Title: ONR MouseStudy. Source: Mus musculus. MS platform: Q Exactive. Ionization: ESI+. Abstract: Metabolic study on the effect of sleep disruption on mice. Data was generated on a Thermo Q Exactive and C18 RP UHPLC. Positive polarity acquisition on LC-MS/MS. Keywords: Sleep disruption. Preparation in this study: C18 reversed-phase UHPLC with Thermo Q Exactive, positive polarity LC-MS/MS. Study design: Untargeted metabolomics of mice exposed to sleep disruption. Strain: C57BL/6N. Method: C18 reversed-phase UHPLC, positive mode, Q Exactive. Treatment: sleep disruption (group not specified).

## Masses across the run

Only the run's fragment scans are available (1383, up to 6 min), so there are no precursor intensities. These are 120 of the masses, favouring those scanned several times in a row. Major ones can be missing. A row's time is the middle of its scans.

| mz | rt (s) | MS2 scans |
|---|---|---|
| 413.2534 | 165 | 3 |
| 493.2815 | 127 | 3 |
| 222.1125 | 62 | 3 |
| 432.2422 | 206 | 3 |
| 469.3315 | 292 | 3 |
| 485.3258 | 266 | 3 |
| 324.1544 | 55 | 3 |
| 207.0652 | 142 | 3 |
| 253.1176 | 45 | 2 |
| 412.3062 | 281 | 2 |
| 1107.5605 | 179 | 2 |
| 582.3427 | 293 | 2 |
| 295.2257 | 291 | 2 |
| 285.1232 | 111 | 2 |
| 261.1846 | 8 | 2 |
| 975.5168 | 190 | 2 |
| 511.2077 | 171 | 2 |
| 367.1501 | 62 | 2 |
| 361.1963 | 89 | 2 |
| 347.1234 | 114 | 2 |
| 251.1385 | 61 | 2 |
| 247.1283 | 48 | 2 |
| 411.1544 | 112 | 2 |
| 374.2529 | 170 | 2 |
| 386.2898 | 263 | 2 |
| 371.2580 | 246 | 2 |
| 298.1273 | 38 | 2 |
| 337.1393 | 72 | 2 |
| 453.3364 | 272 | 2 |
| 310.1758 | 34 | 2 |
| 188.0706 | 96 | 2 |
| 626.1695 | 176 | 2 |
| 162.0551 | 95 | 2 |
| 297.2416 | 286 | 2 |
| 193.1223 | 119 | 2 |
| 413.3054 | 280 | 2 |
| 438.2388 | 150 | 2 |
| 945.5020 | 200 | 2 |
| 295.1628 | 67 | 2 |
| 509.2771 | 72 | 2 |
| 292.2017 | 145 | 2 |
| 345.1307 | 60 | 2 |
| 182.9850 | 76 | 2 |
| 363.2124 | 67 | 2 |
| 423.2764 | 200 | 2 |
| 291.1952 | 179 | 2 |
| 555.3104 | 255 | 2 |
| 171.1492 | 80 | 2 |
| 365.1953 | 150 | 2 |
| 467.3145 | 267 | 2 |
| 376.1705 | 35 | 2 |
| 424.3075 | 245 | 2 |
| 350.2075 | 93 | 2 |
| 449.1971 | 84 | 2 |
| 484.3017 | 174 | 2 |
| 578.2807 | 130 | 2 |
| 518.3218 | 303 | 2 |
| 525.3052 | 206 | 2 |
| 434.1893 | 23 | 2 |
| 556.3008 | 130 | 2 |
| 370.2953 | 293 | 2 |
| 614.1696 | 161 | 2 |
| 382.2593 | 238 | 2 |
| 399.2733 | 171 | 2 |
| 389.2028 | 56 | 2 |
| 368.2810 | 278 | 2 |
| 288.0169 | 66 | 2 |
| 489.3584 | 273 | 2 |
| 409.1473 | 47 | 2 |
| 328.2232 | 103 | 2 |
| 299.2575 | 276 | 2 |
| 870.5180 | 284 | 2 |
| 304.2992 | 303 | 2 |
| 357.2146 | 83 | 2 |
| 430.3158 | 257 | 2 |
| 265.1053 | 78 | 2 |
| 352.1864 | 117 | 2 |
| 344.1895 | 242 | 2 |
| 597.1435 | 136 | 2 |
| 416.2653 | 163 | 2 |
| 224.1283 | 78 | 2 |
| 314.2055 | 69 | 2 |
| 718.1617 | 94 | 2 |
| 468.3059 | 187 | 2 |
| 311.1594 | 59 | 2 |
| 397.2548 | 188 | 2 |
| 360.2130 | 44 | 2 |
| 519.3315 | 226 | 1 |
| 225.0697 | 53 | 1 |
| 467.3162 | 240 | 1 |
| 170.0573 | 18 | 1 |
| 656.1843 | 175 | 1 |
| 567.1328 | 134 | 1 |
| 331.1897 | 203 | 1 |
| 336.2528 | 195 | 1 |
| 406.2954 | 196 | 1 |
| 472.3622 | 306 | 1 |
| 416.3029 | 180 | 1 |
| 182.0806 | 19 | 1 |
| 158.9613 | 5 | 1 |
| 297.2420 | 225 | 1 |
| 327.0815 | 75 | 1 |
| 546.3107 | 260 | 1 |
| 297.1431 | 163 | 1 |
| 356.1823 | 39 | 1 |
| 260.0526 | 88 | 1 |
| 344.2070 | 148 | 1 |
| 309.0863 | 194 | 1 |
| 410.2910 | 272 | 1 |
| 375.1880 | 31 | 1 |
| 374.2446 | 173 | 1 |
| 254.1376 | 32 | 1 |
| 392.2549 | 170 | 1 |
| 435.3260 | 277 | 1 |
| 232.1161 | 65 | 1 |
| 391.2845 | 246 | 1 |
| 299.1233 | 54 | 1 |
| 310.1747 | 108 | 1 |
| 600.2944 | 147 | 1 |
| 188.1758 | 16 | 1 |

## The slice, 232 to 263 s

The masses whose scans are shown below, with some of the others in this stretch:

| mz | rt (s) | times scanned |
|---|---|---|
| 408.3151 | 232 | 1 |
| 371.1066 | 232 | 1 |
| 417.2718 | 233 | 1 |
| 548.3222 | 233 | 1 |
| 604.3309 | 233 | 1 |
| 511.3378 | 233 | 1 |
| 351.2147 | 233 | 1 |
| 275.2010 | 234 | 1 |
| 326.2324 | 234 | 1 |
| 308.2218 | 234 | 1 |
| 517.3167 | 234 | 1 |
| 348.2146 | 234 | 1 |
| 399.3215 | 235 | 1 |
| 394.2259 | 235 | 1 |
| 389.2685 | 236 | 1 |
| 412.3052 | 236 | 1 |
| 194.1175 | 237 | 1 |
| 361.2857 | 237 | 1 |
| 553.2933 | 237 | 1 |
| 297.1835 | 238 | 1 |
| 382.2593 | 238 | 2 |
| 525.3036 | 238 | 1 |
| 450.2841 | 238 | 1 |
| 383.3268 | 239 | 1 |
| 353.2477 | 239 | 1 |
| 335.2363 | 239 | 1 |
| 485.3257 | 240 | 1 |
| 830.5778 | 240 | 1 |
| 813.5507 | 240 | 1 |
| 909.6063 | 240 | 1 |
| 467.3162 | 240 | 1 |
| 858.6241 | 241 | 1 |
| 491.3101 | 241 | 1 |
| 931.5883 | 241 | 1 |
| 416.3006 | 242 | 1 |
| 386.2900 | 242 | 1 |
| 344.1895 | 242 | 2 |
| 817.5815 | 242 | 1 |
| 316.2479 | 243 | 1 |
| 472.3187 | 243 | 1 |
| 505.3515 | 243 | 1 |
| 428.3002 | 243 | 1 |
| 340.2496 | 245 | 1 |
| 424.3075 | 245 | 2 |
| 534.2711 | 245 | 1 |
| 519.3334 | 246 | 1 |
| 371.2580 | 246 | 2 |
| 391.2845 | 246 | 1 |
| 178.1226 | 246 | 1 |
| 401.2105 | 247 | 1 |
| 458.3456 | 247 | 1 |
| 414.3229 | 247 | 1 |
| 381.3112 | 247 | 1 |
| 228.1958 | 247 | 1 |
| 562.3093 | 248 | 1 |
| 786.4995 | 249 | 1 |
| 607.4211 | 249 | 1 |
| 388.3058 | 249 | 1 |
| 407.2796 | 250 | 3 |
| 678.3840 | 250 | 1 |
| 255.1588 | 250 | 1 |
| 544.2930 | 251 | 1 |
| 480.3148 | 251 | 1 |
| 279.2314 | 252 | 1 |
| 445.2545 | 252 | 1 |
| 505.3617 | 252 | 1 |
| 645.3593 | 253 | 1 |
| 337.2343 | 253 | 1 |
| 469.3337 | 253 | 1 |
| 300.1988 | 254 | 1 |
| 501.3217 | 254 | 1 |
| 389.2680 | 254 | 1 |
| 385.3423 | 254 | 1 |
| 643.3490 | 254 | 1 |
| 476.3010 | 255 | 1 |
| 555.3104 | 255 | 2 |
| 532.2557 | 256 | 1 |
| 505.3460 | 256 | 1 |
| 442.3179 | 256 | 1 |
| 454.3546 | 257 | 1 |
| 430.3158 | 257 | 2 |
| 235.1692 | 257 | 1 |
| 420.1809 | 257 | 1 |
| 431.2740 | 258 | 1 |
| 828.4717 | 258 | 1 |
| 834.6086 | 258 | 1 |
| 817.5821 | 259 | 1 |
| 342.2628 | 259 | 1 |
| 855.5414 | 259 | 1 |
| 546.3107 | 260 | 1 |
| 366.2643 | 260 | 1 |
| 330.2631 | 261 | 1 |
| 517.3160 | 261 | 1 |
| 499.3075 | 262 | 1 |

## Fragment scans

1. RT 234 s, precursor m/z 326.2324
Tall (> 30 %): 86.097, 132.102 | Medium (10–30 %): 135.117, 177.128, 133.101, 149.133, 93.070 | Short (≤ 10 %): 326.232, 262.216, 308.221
Likely formula C18H31NO4 ([M+H]+, ion C18H32NO4+). (p = 0.70). Class: Carboxylic acids and derivatives.
Peaks:
- 326.232 precursor
- 308.221 C18H30NO3+ loss of H2O
- 262.216 C17H28NO+ loss of CH2O2 + H2O
- 177.128 C12H17O+
- 149.133 C11H17+
- 135.117 C10H15+
- 133.101 C10H13+
- 132.102 C6H14NO2+
- 93.070 C7H9+
- 86.097 C5H12N+
Chance of each structure for C18H31NO4 [M+H]+:
- 21% N-<9,10-dihydrojasmonoyl>-(S)-isoleucine, CCCCCC1C(=O)CCC1CC(=O)NC(C(=O)O)C(C)CC
- 79% not listed

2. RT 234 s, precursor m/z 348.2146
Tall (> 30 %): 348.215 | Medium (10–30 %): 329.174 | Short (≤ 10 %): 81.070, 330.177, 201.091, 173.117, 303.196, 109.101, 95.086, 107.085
Comes out with scan 1, and the two masses fit one molecule, C18H31NO4, as [M+H]+ there and [M+Na]+ here. The ion is then C18H31NNaO4+.
Peaks:
- 348.215 precursor
- 173.117 C9H17O3+
- 109.101 C8H13+
- 107.085 C8H11+
- 95.086 C7H11+
- 81.070 C6H9+

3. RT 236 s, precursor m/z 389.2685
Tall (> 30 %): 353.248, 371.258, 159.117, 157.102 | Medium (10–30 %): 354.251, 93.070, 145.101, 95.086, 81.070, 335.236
Ion formula C24H37O4+; adduct and structure open. (p = 1.00).
Peaks:
- 371.258 C24H35O3+ loss of H2O
- 353.248 C24H33O2+ loss of 2 H2O
- 335.236 C24H31O+ loss of 3 H2O
- 159.117 C12H15+
- 157.102 C12H13+
- 145.101 C11H13+
- 95.086 C7H11+
- 93.070 C7H9+
- 81.070 C6H9+

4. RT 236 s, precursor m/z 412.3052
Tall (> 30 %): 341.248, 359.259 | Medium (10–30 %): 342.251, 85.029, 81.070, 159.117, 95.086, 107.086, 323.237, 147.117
Ion formula C23H42NO5+; adduct and structure open. (p = 1.00). Class: Steroids and steroid derivatives.
Peaks:
- 359.259 C23H35O3+ loss of 2 H2O + NH3
- 341.248 C23H33O2+
- 323.237 C23H31O+
- 159.117 C12H15+
- 147.117 C11H15+
- 107.086 C8H11+
- 95.086 C7H11+
- 85.029 C4H5O2+
- 81.070 C6H9+

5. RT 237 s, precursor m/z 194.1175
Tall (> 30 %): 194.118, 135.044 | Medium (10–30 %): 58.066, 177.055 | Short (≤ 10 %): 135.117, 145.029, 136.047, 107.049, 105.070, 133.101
Ion formula C11H16NO2+; adduct and structure open. (p = 1.00).
Peaks:
- 194.118 precursor
- 135.117 C10H15+ loss of CHNO2
- 135.044 C8H7O2+ loss of C3H9N
- 133.101 C10H13+ loss of CH3NO2
- 107.049 C7H7O+ loss of C4H9NO
- 105.070 C8H9+ loss of C3H7NO2
- 58.066 C3H8N+
Chance of each structure for C11H16NO2 [M]+:
- 15% (4-carboxyphenyl)methyl-trimethylazanium, C[N+](C)(C)Cc1ccc(C(=O)O)cc1
- 85% not listed

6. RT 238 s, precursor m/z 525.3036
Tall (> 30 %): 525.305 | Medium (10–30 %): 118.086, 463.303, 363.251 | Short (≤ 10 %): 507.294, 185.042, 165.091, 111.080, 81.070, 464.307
Best ion formula, uncertain: C26H46NaO9+. This scan alone may not settle the call. (p = 0.76).
Peaks:
- 525.305 precursor
- 507.294 C26H44NaO8+ loss of H2O
- 463.303 C25H44NaO6+ loss of CH2O3
- 363.251 C20H36NaO4+
- 185.042 C6H10NaO5+
- 165.091 C10H13O2+
- 111.080 C7H11O+
- 81.070 C6H9+

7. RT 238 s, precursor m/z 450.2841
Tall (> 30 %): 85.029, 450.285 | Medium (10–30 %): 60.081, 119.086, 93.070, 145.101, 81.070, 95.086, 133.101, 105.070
Tentatively the lipid CAR 18:5;O2 (C25H39NO6, [M+H]+). (p = 0.79).
Peaks:
- 450.285 precursor
- 145.101 C11H13+
- 133.101 C10H13+
- 119.086 C9H11+
- 105.070 C8H9+
- 95.086 C7H11+
- 93.070 C7H9+
- 85.029 C4H5O2+
- 81.070 C6H9+
- 60.081 C3H10N+

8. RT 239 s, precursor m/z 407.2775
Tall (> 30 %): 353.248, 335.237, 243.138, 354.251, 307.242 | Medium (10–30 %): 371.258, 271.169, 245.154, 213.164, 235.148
[M+H]+ of 3-alpha-7-beta-12-keto (C24H38O5); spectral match. CC(CCC(=O)O)C1CCC2C3C(O)CC4CC(O)CCC4(C)C3CC(=O)C12C.
Peaks:
- 371.258 C24H35O3+ loss of 2 H2O
- 353.248 C24H33O2+ loss of 3 H2O
- 335.237 C24H31O+
- 307.242 C23H31+
- 245.154 C16H21O2+
- 213.164 C16H21+

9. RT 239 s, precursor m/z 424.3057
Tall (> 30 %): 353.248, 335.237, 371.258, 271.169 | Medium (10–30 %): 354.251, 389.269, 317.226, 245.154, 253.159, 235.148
Elutes with scan 8, and together they fit one molecule, C24H38O5, as [M+H]+ there and [M+NH4]+ here. From this scan alone: [M+NH4]+ of C24H38O5; best candidate, uncertain: 7-Ketodeoxycholic acid, CC(CCC(=O)O)C1CCC2C3C(=O)CC4CC(O)CCC4(C)C3CC(O)C12C. (p = 0.67). Class: Steroids and steroid derivatives.
Peaks:
- 389.269 C24H37O4+ loss of H2O + NH3
- 371.258 C24H35O3+ loss of 2 H2O + NH3
- 353.248 C24H33O2+
- 335.237 C24H31O+
Chance of each structure for C24H38O5 [M+NH4]+:
- 67% 7-Ketodeoxycholic acid, CC(CCC(=O)O)C1CCC2C3C(=O)CC4CC(O)CCC4(C)C3CC(O)C12C
- 33% not listed

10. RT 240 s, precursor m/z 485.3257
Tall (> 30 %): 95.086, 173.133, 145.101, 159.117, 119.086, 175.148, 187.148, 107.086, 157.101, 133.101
Ion formula C30H45O5+; adduct and structure open. (p = 1.00). Class: Prenol lipids.
Peaks:
- 187.148 C14H19+
- 175.148 C13H19+
- 173.133 C13H17+
- 159.117 C12H15+
- 157.101 C12H13+
- 145.101 C11H13+
- 133.101 C10H13+
- 119.086 C9H11+
- 107.086 C8H11+
- 95.086 C7H11+

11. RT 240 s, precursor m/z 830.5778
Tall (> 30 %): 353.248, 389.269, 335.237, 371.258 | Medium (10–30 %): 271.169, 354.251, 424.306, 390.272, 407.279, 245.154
Likely 3-Dehydrocholic acid, CC(CCC(=O)O)C1CCC2C3C(O)CC4CC(=O)CCC4(C)C3CC(O)C12C or a close isomer (C24H38O5, [2M+NH4]+). Another ion of the same compound would help confirm this. (p = 0.81).
Peaks:
- 424.306 C24H42NO5+
- 407.279 C24H39O5+
- 389.269 C24H37O4+
- 371.258 C24H35O3+
- 353.248 C24H33O2+
- 335.237 C24H31O+
- 271.169 C18H23O2+
- 245.154 C16H21O2+

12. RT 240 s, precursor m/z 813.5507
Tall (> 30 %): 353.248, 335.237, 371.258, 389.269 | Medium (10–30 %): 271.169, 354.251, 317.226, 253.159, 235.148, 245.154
Appears at about the same time as scan 11, and together they fit one molecule, C24H38O5, as [2M+NH4]+ there and [2M+H]+ here. The ion is then C48H77O10+.
Peaks:
- 389.269 C24H37O4+
- 371.258 C24H35O3+
- 353.248 C24H33O2+
- 335.237 C24H31O+
- 317.226 C24H29+
- 271.169 C18H23O2+
- 253.159 C18H21O+
- 245.154 C16H21O2+
- 235.148 C18H19+

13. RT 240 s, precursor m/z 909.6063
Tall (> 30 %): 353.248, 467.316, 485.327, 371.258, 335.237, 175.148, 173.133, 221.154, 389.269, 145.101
Fragments with one fitting formula: 173.133 C13H17+, 145.101 C11H13+.

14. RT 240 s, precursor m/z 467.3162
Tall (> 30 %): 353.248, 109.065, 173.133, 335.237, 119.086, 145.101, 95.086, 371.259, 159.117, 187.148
Best ion formula, uncertain: C30H43O4+. This scan alone may not settle the call. (p = 0.86).
Peaks:
- 371.259 C24H35O3+ loss of C6H8O
- 353.248 C24H33O2+
- 335.237 C24H31O+
- 187.148 C14H19+
- 173.133 C13H17+
- 159.117 C12H15+
- 145.101 C11H13+
- 119.086 C9H11+
- 109.065 C7H9O+
- 95.086 C7H11+

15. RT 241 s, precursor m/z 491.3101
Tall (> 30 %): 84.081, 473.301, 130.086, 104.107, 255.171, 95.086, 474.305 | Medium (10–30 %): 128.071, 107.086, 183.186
Best ion formula, uncertain: C27H43N2O6+. This scan alone may not settle the call. (p = 0.74).
Peaks:
- 473.301 C27H41N2O5+ loss of H2O
- 255.171 C13H23N2O3+
- 183.186 C11H23N2+
- 130.086 C6H12NO2+
- 128.071 C6H10NO2+
- 107.086 C8H11+
- 104.107 C5H14NO+
- 95.086 C7H11+
- 84.081 C5H10N+

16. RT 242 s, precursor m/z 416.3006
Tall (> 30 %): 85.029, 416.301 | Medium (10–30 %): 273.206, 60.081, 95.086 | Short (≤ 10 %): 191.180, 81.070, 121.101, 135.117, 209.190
Level 3: CAR 15:1;O2 | C22H41NO6 | [M+H]+.
Peaks:
- 416.301 precursor
- 273.206 C15H29O4+
- 209.190 C14H25O+
- 191.180 C14H23+
- 135.117 C10H15+
- 121.101 C9H13+
- 95.086 C7H11+
- 85.029 C4H5O2+
- 81.070 C6H9+
- 60.081 C3H10N+

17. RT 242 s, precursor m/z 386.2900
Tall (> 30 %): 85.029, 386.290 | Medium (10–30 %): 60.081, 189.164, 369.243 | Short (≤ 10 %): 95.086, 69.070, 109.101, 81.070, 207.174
CAR 14:1;O, C21H39NO5, [M+H]+; acylcarnitine by its class-specific fragments.
Peaks:
- 386.290 precursor
- 207.174 C14H23O+
- 189.164 C14H21+
- 109.101 C8H13+
- 95.086 C7H11+
- 85.029 C4H5O2+
- 81.070 C6H9+
- 69.070 C5H9+
- 60.081 C3H10N+

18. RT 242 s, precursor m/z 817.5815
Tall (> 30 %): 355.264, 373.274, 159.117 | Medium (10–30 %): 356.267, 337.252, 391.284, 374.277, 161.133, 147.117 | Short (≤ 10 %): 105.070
Ion formula C48H81O10+; adduct and structure open. (p = 1.00). Class: Steroids and steroid derivatives.
Peaks:
- 391.284 C24H39O4+
- 373.274 C24H37O3+
- 355.264 C24H35O2+
- 337.252 C24H33O+
- 161.133 C12H17+
- 159.117 C12H15+
- 147.117 C11H15+
- 105.070 C8H9+

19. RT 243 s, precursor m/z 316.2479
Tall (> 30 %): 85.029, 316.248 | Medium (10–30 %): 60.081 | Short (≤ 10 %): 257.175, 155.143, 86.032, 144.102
[M+H]+ of CAR 10:0, C17H33NO4; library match, given at the level the spectrum supports.
Peaks:
- 316.248 precursor
- 257.175 C14H25O4+ loss of C3H9N
- 155.143 C10H19O+
- 144.102 C7H14NO2+
- 85.029 C4H5O2+
- 60.081 C3H10N+

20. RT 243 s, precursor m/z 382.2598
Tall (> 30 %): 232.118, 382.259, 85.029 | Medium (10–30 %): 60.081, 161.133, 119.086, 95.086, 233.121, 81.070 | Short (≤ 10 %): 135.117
[M+H]+ of CAR 14:3;O, C21H35NO5 (rule-based lipid annotation).
Peaks:
- 382.259 precursor
- 232.118 C10H18NO5+
- 161.133 C12H17+
- 135.117 C10H15+
- 119.086 C9H11+
- 95.086 C7H11+
- 85.029 C4H5O2+
- 81.070 C6H9+
- 60.081 C3H10N+

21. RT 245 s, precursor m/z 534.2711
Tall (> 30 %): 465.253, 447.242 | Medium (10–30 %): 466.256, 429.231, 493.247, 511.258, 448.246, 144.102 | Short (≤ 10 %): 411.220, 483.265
Fragments with one fitting formula: 144.102 C7H14NO2+.

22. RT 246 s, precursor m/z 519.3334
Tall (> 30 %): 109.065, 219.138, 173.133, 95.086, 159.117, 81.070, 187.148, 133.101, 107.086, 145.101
Likely formula C30H46O7 ([M+H]+, ion C30H47O7+). (p = 0.94).
Peaks:
- 219.138 C14H19O2+
- 187.148 C14H19+
- 173.133 C13H17+
- 159.117 C12H15+
- 145.101 C11H13+
- 133.101 C10H13+
- 109.065 C7H9O+
- 107.086 C8H11+
- 95.086 C7H11+
- 81.070 C6H9+

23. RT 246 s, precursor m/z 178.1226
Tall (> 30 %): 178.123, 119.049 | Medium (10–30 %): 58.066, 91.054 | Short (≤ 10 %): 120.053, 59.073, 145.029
Ion formula C11H16NO+; adduct and structure open. (p = 1.00).
Peaks:
- 178.123 precursor
- 119.049 C8H7O+ loss of C3H9N
- 91.054 C7H7+ loss of C4H9NO
- 58.066 C3H8N+
Chance of each structure for C11H16NO [M]+:
- 34% (3-formylphenyl)methyl-trimethylazanium, C[N+](C)(C)Cc1cccc(C=O)c1
- 27% (2-formylphenyl)methyl-trimethylazanium, C[N+](C)(C)Cc1ccccc1C=O
- 16% trimethyl(phenacyl)azanium, C[N+](C)(C)CC(=O)c1ccccc1
- 4% (4-formylphenyl)methyl-trimethylazanium, C[N+](C)(C)Cc1ccc(C=O)cc1
- 19% not listed

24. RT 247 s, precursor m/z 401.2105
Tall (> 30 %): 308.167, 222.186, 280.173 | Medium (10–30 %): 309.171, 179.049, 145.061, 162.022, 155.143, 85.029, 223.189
Likely formula C19H32N2O5S ([M+H]+, ion C19H33N2O5S+). (p = 0.80).
Peaks:
- 308.167 C17H26NO2S+ loss of C2H7NO3
- 280.173 C16H26NOS+
- 222.186 C14H24NO+
- 162.022 C5H8NO3S+
- 155.143 C10H19O+
- 145.061 C5H9N2O3+
- 85.029 C4H5O2+

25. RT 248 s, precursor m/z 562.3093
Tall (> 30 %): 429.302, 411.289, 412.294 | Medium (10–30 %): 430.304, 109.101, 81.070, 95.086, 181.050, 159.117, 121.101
Fragments with one fitting formula: 159.117 C12H15+, 121.101 C9H13+, 109.101 C8H13+, 95.086 C7H11+, 81.070 C6H9+.

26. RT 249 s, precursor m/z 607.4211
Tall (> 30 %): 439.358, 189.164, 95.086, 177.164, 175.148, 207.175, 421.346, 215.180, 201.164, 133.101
Likely formula C35H58O8 ([M+H]+, ion C35H59O8+). (p = 0.96). Class: Prenol lipids.
Peaks:
- 439.358 C30H47O2+
- 215.180 C16H23+
- 207.175 C14H23O+
- 201.164 C15H21+
- 189.164 C14H21+
- 177.164 C13H21+
- 175.148 C13H19+
- 133.101 C10H13+
- 95.086 C7H11+
Chance of each structure for C35H58O8 [M+H]+:
- 13% CC1(C)CC2C3=CCC4C5(C)CCC(O)C(C)(CO)C5CCC4(C)C3(C)CCC2(C)C(OC2OCC(O)C(O)C2O)C1O
- 5% CC1(C)CC2C3=CCC4C5(C)CCC(O)C(C)(CO)C5CCC4(C)C3(C)CCC2(C)C(O)C1OC1OCC(O)C(O)C1O
- 82% not listed

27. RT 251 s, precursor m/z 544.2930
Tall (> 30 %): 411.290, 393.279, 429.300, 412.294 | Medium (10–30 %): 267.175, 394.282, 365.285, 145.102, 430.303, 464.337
Likely formula C27H42O8S ([M+NH4]+, ion C27H46NO8S+).

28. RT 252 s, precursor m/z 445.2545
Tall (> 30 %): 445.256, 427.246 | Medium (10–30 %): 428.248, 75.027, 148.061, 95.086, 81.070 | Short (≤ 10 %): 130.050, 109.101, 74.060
Best ion formula, uncertain: C24H38NaO6+. This scan alone may not settle the call. (p = 0.73).
Peaks:
- 445.256 precursor
- 427.246 C24H36NaO5+ loss of H2O
- 109.101 C8H13+
- 95.086 C7H11+
- 81.070 C6H9+

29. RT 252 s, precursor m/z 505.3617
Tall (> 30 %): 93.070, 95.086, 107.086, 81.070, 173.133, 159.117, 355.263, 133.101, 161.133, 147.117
Fragments with one fitting formula: 173.133 C13H17+, 161.133 C12H17+, 159.117 C12H15+, 147.117 C11H15+, 133.101 C10H13+, 107.086 C8H11+, 95.086 C7H11+, 93.070 C7H9+, 81.070 C6H9+. Formula candidates: C29H49N2O5+, score 0.17.

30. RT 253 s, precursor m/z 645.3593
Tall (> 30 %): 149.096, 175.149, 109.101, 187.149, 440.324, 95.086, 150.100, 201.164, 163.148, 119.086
Fragments with one fitting formula: 163.148 C12H19+, 149.096 C10H13O+, 119.086 C9H11+, 109.101 C8H13+, 95.086 C7H11+. Formula candidates: C31H53N2O12+, score 0.13.

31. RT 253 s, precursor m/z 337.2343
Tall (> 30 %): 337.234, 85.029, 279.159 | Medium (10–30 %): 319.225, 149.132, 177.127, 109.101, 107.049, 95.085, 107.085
Likely formula C18H34O4 ([M+Na]+, ion C18H34NaO4+). This scan alone may not settle the call. (p = 0.90).
Peaks:
- 337.234 precursor
- 319.225 C18H32NaO3+ loss of H2O
- 177.127 C12H17O+
- 149.132 C11H17+
- 109.101 C8H13+
- 107.085 C8H11+
- 107.049 C7H7O+
- 95.085 C7H11+
- 85.029 C4H5O2+

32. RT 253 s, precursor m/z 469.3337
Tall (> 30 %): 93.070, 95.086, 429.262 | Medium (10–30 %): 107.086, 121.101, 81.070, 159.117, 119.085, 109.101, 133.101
Likely formula C30H44O4 ([M+H]+, ion C30H45O4+). (p = 0.78). Class: Prenol lipids.
Peaks:
- 159.117 C12H15+
- 133.101 C10H13+
- 121.101 C9H13+
- 119.085 C9H11+
- 109.101 C8H13+
- 107.086 C8H11+
- 95.086 C7H11+
- 93.070 C7H9+
- 81.070 C6H9+
Chance of each structure for C30H44O4 [M+H]+:
- 8% CC1(C(=O)O)CCC2(C)CCC3(C)C(=C2C1)CC(=O)C1C2(C)CCC(=O)C(C)(C)C2CCC13C
- 3% CC1(C)CCC23CCC4(C)C(CCC5C6(C)CC(=O)C(=O)C(C)(C)C6CCC54C)C2C1OC3=O
- 89% not listed

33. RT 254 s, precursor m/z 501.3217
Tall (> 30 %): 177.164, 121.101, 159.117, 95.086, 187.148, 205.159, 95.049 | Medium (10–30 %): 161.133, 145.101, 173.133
Ion formula C30H45O6+; adduct and structure open. (p = 1.00). Class: Prenol lipids.
Peaks:
- 205.159 C14H21O+
- 187.148 C14H19+
- 177.164 C13H21+
- 173.133 C13H17+
- 161.133 C12H17+
- 159.117 C12H15+
- 145.101 C11H13+
- 121.101 C9H13+
- 95.086 C7H11+
- 95.049 C6H7O+

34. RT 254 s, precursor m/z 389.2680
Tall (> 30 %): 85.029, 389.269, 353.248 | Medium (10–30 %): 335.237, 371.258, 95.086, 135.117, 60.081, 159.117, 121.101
This mass peaks at the same time as that of scan 8, and together they fit one molecule, C24H38O5, as [M+H]+ there and [M+H-H2O]+ here. So this ion is probably C24H37O4+.
Peaks:
- 389.269 precursor
- 371.258 C24H35O3+ loss of H2O
- 353.248 C24H33O2+ loss of 2 H2O
- 335.237 C24H31O+ loss of 3 H2O
- 159.117 C12H15+
- 135.117 C10H15+
- 121.101 C9H13+
- 95.086 C7H11+
- 85.029 C4H5O2+

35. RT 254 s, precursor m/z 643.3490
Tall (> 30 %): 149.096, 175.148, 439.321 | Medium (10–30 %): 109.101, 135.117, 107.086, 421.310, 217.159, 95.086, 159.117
Fragments with one fitting formula: 159.117 C12H15+, 149.096 C10H13O+, 135.117 C10H15+, 109.101 C8H13+, 107.086 C8H11+, 95.086 C7H11+. Formula candidates: C36H51O10+, score 0.37. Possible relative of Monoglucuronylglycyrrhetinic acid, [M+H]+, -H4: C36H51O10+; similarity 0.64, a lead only.

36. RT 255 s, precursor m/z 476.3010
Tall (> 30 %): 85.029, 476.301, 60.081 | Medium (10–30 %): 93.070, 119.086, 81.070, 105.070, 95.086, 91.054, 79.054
Tentatively the lipid CAR 20:6;O2 (C27H41NO6, [M+H]+). (p = 0.70).
Peaks:
- 476.301 precursor
- 119.086 C9H11+
- 105.070 C8H9+
- 95.086 C7H11+
- 93.070 C7H9+
- 91.054 C7H7+
- 85.029 C4H5O2+
- 81.070 C6H9+
- 79.054 C6H7+
- 60.081 C3H10N+

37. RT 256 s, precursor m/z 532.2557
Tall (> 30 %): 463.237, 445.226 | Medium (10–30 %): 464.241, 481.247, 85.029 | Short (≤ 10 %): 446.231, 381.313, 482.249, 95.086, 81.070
Fragments with one fitting formula: 95.086 C7H11+, 85.029 C4H5O2+. Formula candidates: C28H38NO9+, score 0.23.

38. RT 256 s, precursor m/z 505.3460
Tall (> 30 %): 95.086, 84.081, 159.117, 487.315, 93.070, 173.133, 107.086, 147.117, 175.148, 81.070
Fragments with one fitting formula: 173.133 C13H17+, 159.117 C12H15+, 147.117 C11H15+, 107.086 C8H11+, 95.086 C7H11+, 93.070 C7H9+, 84.081 C5H10N+, 81.070 C6H9+. Commonly read as 84.081 (lysine or pipecolate immonium), though other structures fit. Formula candidates: C29H49N2O3S+, score 0.32.

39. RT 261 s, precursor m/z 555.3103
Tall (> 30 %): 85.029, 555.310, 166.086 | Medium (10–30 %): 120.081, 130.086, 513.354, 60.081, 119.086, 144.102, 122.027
Fragments with one fitting formula: 144.102 C7H14NO2+, 130.086 C6H12NO2+, 120.081 C8H10N+, 119.086 C9H11+, 85.029 C4H5O2+, 60.081 C3H10N+. Commonly read as 120.081 (phenylalanine immonium), 85.029 (the acylcarnitine marker), though other structures fit. Formula candidates: C28H47N2O7S+, score 0.16.

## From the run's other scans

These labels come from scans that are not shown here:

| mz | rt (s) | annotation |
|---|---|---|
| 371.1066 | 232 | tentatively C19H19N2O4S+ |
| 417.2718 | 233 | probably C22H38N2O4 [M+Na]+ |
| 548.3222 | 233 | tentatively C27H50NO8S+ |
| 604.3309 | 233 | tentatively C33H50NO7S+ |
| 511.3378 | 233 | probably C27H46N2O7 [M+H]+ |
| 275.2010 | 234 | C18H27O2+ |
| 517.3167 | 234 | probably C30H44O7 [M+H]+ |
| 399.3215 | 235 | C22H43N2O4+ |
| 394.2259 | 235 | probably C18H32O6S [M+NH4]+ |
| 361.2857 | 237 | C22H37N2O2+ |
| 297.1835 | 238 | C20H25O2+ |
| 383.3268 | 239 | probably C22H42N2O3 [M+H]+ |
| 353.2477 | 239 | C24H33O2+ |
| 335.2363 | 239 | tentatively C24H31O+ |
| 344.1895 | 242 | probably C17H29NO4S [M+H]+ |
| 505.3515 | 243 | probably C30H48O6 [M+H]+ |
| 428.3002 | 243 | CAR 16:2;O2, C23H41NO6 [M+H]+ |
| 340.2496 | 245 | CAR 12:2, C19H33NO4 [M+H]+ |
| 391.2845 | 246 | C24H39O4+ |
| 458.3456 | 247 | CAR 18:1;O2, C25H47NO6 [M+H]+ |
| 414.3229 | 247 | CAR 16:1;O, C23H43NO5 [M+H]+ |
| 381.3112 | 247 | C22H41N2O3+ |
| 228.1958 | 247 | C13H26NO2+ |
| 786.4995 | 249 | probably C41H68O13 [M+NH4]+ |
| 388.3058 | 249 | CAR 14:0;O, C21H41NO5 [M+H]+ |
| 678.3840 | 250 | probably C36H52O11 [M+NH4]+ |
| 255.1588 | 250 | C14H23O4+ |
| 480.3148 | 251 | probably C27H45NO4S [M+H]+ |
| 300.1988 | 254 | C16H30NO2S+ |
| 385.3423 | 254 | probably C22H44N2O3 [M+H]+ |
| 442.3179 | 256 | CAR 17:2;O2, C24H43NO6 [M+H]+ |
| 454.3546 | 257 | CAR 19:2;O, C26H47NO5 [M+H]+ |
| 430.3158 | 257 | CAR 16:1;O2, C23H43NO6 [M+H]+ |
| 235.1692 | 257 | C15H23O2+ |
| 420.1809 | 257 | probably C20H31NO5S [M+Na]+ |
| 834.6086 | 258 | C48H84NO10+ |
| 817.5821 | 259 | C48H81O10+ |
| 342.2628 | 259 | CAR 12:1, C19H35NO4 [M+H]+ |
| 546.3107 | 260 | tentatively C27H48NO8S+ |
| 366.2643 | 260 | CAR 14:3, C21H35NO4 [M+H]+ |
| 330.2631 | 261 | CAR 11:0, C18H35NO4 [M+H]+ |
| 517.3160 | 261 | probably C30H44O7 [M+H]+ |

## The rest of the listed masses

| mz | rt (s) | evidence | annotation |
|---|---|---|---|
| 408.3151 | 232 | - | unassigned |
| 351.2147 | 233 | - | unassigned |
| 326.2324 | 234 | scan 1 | probably C18H31NO4 [M+H]+ |
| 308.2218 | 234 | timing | probably [M+H-H2O]+ of the molecule that gives 326.2324 (C18H31NO4) |
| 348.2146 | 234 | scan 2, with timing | probably [M+Na]+ of the molecule that gives 326.2324 (C18H31NO4) |
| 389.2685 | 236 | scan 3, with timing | probably [M+H-H2O]+ of the molecule that gives 830.5778 (likely 3-Dehydrocholic acid or an isomer) |
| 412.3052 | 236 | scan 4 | C23H42NO5+ |
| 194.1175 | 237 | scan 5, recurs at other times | C11H16NO2+ (perhaps background, or a peak's tail) |
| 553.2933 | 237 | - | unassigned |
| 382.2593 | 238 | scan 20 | CAR 14:3;O, C21H35NO5 [M+H]+ |
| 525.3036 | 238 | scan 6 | tentatively C26H46NaO9+ |
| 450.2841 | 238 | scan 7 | tentatively CAR 18:5;O2, C25H39NO6 [M+H]+ |
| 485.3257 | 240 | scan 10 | C30H45O5+ |
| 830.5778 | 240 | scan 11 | likely 3-Dehydrocholic acid or an isomer, C24H38O5 [2M+NH4]+ |
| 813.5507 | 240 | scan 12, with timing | probably [2M+H]+ of the molecule that gives 830.5778 (likely 3-Dehydrocholic acid or an isomer) |
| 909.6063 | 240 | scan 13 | unassigned |
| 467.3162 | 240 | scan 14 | tentatively C30H43O4+ |
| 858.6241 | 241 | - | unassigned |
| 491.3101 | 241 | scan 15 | tentatively C27H43N2O6+ |
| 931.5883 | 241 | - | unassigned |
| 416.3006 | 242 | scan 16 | CAR 15:1;O2, C22H41NO6 [M+H]+ |
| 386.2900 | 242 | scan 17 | CAR 14:1;O, C21H39NO5 [M+H]+ |
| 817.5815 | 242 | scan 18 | C48H81O10+ |
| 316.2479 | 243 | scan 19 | putatively CAR 10:0, C17H33NO4 [M+H]+ |
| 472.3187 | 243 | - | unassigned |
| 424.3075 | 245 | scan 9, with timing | tentatively 7-Ketodeoxycholic acid, C24H38O5 [M+NH4]+, though it may just be [M+NH4]+ of the molecule that gives 407.2796 (putatively 3-alpha-7-beta-12-keto) |
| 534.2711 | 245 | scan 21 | unassigned |
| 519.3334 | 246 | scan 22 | probably C30H46O7 [M+H]+ |
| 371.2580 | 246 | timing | probably [M+H-2H2O]+ of the molecule that gives 407.2796 (putatively 3-alpha-7-beta-12-keto) |
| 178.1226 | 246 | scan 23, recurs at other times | C11H16NO+ (perhaps background, or a peak's tail) |
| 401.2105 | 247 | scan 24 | probably C19H32N2O5S [M+H]+ |
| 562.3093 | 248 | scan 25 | unassigned |
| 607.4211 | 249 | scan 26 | probably C35H58O8 [M+H]+ |
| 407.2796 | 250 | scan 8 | putatively 3-alpha-7-beta-12-keto, C24H38O5 [M+H]+ |
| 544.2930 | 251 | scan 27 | probably C27H42O8S [M+NH4]+ |
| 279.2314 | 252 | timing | probably [M+H-2H2O]+ of the molecule that gives 337.2343 (C18H34O4) |
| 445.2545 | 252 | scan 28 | tentatively C24H38NaO6+ |
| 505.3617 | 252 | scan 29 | unassigned |
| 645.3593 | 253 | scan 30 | unassigned |
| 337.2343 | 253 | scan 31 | probably C18H34O4 [M+Na]+ |
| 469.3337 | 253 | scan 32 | probably C30H44O4 [M+H]+ |
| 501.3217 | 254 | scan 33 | C30H45O6+ |
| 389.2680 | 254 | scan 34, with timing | probably [M+H-H2O]+ of the molecule that gives 407.2796 (putatively 3-alpha-7-beta-12-keto) |
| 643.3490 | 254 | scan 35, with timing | probably [M+H-H2O]+ of the molecule that gives 678.3840 (C36H52O11) |
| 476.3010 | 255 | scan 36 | tentatively CAR 20:6;O2, C27H41NO6 [M+H]+ |
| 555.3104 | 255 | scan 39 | unassigned |
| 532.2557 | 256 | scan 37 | unassigned |
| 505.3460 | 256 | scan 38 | unassigned |
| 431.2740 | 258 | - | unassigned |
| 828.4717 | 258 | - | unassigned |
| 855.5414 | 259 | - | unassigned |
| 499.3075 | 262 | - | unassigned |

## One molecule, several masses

- At 234 s, 3 masses probably come from one molecule, C18H31NO4: 326.2324 [M+H]+, 348.2146 [M+Na]+ and 308.2218 [M+H-H2O]+.
- At 240 s, 3 masses probably come from one molecule, likely 3-Dehydrocholic acid or an isomer (C24H38O5): 830.5778 [2M+NH4]+, 389.2685 [M+H-H2O]+ and 813.5507 [2M+H]+.
- At 250 s, 3 masses probably come from one molecule, putatively 3-alpha-7-beta-12-keto (C24H38O5): 407.2796 [M+H]+, 389.2680 [M+H-H2O]+ and 371.2580 [M+H-2H2O]+.
- At 250 s, 2 masses probably come from one molecule, C36H52O11: 678.3840 [M+NH4]+ and 643.3490 [M+H-H2O]+.
- At 253 s, 2 masses probably come from one molecule, C18H34O4: 337.2343 [M+Na]+ and 279.2314 [M+H-2H2O]+.